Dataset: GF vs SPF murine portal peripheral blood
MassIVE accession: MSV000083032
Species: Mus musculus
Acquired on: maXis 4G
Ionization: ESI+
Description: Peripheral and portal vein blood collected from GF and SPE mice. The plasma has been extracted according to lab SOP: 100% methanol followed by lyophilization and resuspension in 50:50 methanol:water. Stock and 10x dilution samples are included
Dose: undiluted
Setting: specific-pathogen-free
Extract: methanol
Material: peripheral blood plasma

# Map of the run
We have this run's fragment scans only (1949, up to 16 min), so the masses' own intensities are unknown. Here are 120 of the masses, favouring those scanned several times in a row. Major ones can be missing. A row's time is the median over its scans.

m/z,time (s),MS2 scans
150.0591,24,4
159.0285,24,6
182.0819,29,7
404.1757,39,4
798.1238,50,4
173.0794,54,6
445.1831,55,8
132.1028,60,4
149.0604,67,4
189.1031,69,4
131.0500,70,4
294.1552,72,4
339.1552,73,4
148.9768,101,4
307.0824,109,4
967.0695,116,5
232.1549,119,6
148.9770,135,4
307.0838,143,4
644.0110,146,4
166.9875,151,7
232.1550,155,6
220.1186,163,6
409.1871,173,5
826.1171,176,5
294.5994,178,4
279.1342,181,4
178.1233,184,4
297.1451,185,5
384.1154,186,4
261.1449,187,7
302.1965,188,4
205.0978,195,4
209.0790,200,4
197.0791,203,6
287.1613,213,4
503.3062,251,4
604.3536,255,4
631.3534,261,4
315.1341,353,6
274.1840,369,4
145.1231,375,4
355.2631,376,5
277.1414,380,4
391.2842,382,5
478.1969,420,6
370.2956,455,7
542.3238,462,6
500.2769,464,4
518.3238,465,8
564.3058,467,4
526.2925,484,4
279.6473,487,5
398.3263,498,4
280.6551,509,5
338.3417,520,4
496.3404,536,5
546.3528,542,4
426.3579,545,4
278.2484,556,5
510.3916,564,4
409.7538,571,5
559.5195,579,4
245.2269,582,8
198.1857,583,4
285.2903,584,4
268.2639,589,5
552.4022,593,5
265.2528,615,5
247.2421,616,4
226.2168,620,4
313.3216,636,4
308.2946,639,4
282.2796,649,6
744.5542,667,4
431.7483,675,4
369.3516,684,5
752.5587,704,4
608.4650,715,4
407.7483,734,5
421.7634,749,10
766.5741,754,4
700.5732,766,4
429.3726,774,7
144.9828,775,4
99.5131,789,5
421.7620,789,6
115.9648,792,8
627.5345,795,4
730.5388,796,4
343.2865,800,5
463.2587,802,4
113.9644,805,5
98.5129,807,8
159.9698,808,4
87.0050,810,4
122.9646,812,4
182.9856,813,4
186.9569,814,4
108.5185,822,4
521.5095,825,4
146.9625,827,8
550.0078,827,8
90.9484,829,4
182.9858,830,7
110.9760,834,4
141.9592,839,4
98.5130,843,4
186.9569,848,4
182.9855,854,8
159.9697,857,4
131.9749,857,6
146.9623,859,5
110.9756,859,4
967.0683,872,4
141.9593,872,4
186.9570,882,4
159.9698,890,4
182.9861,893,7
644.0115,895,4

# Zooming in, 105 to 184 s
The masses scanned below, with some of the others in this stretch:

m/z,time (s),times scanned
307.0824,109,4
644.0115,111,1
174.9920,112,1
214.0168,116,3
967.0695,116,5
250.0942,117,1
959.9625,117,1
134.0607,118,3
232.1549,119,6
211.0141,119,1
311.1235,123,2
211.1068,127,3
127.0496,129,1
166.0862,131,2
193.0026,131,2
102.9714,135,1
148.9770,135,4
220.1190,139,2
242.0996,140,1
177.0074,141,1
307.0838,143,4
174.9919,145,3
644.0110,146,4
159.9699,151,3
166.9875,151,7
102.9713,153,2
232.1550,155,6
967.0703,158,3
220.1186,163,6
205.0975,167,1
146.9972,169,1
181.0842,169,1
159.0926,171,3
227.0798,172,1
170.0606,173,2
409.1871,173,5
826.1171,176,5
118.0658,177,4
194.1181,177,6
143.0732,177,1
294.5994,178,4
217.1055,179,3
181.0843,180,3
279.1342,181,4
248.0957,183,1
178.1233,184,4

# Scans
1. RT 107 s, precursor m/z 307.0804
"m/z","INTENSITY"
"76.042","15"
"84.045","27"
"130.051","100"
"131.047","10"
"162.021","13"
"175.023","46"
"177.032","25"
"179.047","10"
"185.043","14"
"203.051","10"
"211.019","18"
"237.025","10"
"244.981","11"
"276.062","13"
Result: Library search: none. No formula scored well. By mass alone: 130.051 C5H8NO3+, 84.045 C4H6NO+.

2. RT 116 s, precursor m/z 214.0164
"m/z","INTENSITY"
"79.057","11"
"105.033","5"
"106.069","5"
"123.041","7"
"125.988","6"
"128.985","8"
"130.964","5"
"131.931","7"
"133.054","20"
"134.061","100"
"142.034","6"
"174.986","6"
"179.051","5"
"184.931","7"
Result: Assigned ions: 142.034 C6H8NOS+, 134.061 C8H8NO+, 105.033 C7H5O+. Tentatively Indoxyl sulfate, O=S(=O)(O)Oc1c[nH]c2ccccc12 (C8H7NO4S, [M+H]+). Estimated probability 0.56.
Chance of each structure for C8H7NO4S [M+H]+:
  0.56 Indoxyl sulfate, O=S(=O)(O)Oc1c[nH]c2ccccc12
  0.44 not listed

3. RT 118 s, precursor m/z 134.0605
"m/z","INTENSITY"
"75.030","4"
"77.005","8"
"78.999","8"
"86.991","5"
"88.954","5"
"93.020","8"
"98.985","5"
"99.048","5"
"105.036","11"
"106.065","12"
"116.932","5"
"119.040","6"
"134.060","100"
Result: Composition C8H8NO+; not identified further. Possibly formed in the source.

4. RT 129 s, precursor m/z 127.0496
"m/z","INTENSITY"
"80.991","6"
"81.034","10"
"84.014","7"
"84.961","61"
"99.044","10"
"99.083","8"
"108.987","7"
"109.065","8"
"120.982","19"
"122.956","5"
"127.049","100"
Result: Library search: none. No formula scored well. By mass alone: 81.034 C5H5O+.

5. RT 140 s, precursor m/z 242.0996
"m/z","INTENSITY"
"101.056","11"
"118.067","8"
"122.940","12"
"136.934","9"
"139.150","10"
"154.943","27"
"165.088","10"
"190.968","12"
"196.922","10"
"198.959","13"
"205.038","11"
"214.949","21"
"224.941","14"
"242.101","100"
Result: Composition C9H17NNaO5+; not identified further. Another ion of the same compound would help confirm this. Much of the strong signal is not assigned to this ion.

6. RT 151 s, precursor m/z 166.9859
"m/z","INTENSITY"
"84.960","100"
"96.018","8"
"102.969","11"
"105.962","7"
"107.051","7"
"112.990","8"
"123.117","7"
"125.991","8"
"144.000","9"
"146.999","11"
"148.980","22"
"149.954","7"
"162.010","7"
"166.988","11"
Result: Likely inorganic or metal-containing ion. A better scan would help confirm this. Estimated probability 0.74.

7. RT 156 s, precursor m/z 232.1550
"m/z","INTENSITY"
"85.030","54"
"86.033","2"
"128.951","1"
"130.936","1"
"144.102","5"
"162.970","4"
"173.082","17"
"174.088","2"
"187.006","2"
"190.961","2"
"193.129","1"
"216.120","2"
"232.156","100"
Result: Peaks explained: 173.082 C8H13O4+, 144.102 C7H14NO2+. acylcarnitine; CAR 4:0; C11H21NO4; [M+H]+.

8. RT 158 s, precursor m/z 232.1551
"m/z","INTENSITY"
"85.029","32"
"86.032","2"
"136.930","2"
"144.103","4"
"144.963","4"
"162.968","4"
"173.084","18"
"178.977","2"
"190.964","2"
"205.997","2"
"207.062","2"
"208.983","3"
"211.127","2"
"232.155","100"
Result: Fragment formulas: 144.103 C7H14NO2+, 85.029 C4H5O2+. Composition C11H22NO4+; not identified further. Estimated probability 0.93.

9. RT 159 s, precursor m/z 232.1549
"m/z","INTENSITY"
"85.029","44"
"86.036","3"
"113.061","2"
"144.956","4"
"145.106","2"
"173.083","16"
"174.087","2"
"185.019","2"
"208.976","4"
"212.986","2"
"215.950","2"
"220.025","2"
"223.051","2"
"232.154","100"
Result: Composition C11H22NO4+; not identified further. Estimated probability 0.99.

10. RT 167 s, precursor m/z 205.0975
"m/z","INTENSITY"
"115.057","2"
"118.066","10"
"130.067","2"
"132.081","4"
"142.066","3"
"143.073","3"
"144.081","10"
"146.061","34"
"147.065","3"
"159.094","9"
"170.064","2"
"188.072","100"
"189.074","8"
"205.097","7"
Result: Losses: H3N (ammonia) to 188.072. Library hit: Tryptophan; C11H12N2O2; [M+H]+; NC(Cc1c[nH]c2ccccc12)C(=O)O. Alternative with the same formula: O=C(O)CNCc1c[nH]c2ccccc12.

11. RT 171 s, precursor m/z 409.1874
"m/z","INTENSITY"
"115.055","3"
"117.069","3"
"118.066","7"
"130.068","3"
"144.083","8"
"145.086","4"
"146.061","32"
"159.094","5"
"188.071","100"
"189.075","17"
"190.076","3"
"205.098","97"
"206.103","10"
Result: Peaks explained: 205.098 C11H13N2O2+, 188.071 C11H10NO2+, 146.061 C9H8NO+, 118.066 C8H8N+. Composition C22H25N4O4+; not identified further. Estimated probability 0.99.

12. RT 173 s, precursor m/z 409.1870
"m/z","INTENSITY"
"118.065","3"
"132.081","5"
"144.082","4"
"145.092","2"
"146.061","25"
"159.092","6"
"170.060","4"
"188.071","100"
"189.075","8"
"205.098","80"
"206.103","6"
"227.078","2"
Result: Assigned product ions: 205.098 C11H13N2O2+, 188.071 C11H10NO2+, 159.092 C10H11N2+, 146.061 C9H8NO+, 144.082 C10H10N+, 132.081 C9H10N+. Composition C22H25N4O4+; not identified further. Estimated probability 0.99. Likely class: Indoles and derivatives.

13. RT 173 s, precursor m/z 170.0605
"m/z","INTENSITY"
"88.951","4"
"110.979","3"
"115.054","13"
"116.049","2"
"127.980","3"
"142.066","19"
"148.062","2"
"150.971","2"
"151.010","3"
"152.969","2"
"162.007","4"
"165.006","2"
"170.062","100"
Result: Tentative composition C11H8NO+. Estimated probability 0.70.

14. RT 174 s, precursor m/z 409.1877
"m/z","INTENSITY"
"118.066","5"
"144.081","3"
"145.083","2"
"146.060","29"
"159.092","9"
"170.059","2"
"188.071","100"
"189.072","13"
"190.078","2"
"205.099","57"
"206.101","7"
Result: Fragments: 205.099 C11H13N2O2+, 188.071 C11H10NO2+, 159.092 C10H11N2+, 118.066 C8H8N+. Composition C22H25N4O4+; not identified further. Estimated probability 0.99. Likely class: Indoles and derivatives.

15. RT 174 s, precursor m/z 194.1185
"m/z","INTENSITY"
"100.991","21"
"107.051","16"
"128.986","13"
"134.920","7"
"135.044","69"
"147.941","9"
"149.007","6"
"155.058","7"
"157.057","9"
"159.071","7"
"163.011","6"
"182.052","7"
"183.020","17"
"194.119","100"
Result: Composition C11H16NO2+; not identified further. A better scan would help confirm this.

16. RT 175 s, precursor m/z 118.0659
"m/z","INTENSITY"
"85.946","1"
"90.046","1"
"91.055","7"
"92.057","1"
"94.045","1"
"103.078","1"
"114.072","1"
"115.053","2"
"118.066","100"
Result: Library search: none. No formula scored well. Precursor loses HCN to 91.055. By mass alone: 91.055 C7H7+.

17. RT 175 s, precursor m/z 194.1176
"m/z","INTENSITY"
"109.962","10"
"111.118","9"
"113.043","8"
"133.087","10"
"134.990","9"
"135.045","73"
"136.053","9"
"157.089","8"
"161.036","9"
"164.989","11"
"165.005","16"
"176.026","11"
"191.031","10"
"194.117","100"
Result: Assigned ions: 135.045 C8H7O2+, 111.118 C8H15+. Ion C11H16NO2+, likely [M+H]+ of C11H15NO2; structure open.

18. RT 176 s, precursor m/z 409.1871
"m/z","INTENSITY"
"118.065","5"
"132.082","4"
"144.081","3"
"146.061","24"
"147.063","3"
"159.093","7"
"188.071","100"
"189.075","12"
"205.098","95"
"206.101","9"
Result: Assigned product ions: 205.098 C11H13N2O2+, 188.071 C11H10NO2+, 159.093 C10H11N2+, 146.061 C9H8NO+, 118.065 C8H8N+. Composition C22H25N4O4+; not identified further. Estimated probability 0.99. Likely class: Indoles and derivatives.

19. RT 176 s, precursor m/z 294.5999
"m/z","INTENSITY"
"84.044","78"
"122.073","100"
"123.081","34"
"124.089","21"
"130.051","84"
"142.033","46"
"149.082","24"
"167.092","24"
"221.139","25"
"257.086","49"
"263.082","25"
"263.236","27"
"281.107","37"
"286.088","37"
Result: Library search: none. No formula scored well. By mass alone: 84.044 C4H6NO+.

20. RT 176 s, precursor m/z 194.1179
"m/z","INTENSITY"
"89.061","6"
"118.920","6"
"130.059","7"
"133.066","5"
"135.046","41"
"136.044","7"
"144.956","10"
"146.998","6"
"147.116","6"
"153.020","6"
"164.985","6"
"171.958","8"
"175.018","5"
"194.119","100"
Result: Tentative composition C11H16NO2+. A better scan would help confirm this.

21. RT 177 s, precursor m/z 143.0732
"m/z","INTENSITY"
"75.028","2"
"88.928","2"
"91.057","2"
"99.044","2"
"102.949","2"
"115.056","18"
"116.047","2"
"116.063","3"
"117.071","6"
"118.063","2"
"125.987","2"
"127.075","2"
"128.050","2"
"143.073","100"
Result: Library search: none. No formula scored well. Precursor loses HCN to 116.063. By mass alone: 128.050 C9H6N+.

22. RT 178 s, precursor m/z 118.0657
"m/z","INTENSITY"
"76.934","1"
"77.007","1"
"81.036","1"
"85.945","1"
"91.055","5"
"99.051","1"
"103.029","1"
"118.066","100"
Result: Composition C8H8N+; not identified further. A better scan would help confirm this. Estimated probability 0.98.

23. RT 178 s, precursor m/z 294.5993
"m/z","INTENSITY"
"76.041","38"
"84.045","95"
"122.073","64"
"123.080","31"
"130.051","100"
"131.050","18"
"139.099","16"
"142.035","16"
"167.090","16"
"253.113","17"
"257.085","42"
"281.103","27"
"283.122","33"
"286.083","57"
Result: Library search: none. No formula scored well. By mass alone: 84.045 C4H6NO+.

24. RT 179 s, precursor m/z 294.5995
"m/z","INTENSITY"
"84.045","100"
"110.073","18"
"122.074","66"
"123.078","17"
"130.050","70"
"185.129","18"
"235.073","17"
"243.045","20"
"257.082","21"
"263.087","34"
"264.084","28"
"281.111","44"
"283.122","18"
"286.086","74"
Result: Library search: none. No formula scored well. By mass alone: 84.045 C4H6NO+.

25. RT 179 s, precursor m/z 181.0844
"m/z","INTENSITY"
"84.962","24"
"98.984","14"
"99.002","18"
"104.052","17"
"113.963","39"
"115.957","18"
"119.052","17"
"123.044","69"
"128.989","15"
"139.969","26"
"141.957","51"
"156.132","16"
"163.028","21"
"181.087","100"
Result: Likely inorganic or metal-containing ion. A better scan would help confirm this. Estimated probability 0.66.

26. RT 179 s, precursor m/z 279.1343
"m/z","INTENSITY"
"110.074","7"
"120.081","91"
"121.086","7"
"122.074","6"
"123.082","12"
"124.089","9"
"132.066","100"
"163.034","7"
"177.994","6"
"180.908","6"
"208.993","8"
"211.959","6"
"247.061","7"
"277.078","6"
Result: Assigned product ions: 132.066 C5H10NO3+, 120.081 C8H10N+. [M+H]+ of C14H18N2O4; probably NC(Cc1ccccc1)C(=O)N1CC(O)CC1C(=O)O or a near isomer. Estimated probability 0.70.

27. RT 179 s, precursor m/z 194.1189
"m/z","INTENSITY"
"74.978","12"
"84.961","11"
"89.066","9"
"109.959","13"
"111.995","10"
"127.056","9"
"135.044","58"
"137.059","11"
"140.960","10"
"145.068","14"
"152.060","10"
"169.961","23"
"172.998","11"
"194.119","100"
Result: Likely inorganic or metal-containing ion. A better scan would help confirm this. Estimated probability 0.78.

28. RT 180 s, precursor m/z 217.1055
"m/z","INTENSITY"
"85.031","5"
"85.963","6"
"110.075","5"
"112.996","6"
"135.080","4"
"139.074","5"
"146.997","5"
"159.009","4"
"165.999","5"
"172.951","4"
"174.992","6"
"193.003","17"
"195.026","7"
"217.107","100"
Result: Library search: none. No formula scored well.

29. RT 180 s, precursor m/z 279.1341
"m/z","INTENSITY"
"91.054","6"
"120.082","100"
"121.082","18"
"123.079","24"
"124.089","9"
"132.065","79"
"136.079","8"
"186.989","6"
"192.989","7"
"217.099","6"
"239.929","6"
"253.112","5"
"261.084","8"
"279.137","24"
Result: Fragment formulas: 217.099 C12H13N2O2+, 120.082 C8H10N+. Tentatively NC(Cc1ccccc1)C(=O)N1CC(O)CC1C(=O)O or a related isomer (C14H18N2O4, [M+H]+).

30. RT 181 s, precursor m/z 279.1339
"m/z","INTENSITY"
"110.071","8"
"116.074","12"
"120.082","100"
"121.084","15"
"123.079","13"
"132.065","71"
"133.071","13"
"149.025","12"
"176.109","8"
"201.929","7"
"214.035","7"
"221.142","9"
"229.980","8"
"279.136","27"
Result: Peaks explained: 176.109 C11H14NO+, 149.025 C8H5O3+, 132.065 C5H10NO3+, 120.082 C8H10N+. [M+H]+ of C14H18N2O4; probably NC(Cc1ccccc1)C(=O)N1CC(O)CC1C(=O)O or a near isomer. Estimated probability 0.70.

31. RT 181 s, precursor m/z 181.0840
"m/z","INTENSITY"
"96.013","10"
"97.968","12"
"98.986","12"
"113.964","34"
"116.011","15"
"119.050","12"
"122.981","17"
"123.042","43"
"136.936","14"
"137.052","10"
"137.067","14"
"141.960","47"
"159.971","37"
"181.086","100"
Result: Likely inorganic or metal-containing ion. A better scan would help confirm this. Estimated probability 0.77.

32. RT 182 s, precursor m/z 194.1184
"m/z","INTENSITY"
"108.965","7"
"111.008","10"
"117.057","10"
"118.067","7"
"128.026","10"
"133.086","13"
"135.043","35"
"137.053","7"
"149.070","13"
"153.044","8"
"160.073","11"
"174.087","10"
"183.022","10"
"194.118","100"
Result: Composition C11H16NO2+; not identified further. A better scan would help confirm this.

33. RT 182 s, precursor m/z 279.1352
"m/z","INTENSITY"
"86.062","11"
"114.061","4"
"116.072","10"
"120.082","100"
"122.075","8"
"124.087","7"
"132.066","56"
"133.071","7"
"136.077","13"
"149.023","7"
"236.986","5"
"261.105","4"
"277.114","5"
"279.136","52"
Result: Tentatively NC(Cc1ccccc1)C(=O)N1CC(O)CC1C(=O)O or a related isomer (C14H18N2O4, [M+H]+). A better scan would help confirm this. Estimated probability 0.65.

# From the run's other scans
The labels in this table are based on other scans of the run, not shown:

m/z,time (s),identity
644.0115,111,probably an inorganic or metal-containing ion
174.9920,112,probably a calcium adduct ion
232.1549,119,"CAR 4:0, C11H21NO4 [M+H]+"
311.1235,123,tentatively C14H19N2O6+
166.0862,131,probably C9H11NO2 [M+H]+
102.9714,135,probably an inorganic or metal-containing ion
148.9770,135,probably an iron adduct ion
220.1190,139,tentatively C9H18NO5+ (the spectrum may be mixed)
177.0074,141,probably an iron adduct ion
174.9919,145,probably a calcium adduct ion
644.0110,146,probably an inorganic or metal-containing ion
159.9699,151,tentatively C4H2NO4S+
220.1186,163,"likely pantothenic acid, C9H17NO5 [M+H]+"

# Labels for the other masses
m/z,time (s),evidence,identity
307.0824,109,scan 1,unassigned
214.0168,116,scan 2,"tentatively Indoxyl sulfate, C8H7NO4S [M+H]+"
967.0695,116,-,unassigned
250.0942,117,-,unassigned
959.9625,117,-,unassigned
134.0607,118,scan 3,probably C8H8NO+
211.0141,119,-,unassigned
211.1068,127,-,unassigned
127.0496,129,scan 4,unassigned
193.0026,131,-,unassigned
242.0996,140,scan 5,probably C9H17NNaO5+ (the spectrum may be mixed)
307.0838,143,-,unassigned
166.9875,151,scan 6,probably an inorganic or metal-containing ion
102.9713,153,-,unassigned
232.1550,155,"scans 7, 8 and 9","CAR 4:0, C11H21NO4 [M+H]+"
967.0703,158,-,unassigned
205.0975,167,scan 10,"putatively Tryptophan or an isomer, C11H12N2O2 [M+H]+"
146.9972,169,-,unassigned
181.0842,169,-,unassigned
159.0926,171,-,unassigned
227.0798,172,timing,probably [M+Na]+ of the molecule that gives 205.0975 (putatively Tryptophan or an isomer)
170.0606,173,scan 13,tentatively C11H8NO+
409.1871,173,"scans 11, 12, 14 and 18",C22H25N4O4+
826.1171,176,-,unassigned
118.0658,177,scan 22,probably C8H8N+
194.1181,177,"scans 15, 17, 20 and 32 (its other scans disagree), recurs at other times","probably C11H15NO2 [M+H]+ (perhaps background, or a peak's tail)"
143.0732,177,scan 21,unassigned
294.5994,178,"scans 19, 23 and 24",unassigned
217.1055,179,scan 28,unassigned
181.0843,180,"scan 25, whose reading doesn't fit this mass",unassigned
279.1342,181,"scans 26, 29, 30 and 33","likely NC(Cc1ccccc1)C(=O)N1CC(O)CC1C(=O)O or an isomer, C14H18N2O4 [M+H]+"
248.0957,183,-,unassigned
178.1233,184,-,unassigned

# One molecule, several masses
- At 167 s, 2 masses probably come from one molecule, putatively Tryptophan or an isomer (C11H12N2O2): 205.0975 [M+H]+ and 227.0798 [M+Na]+.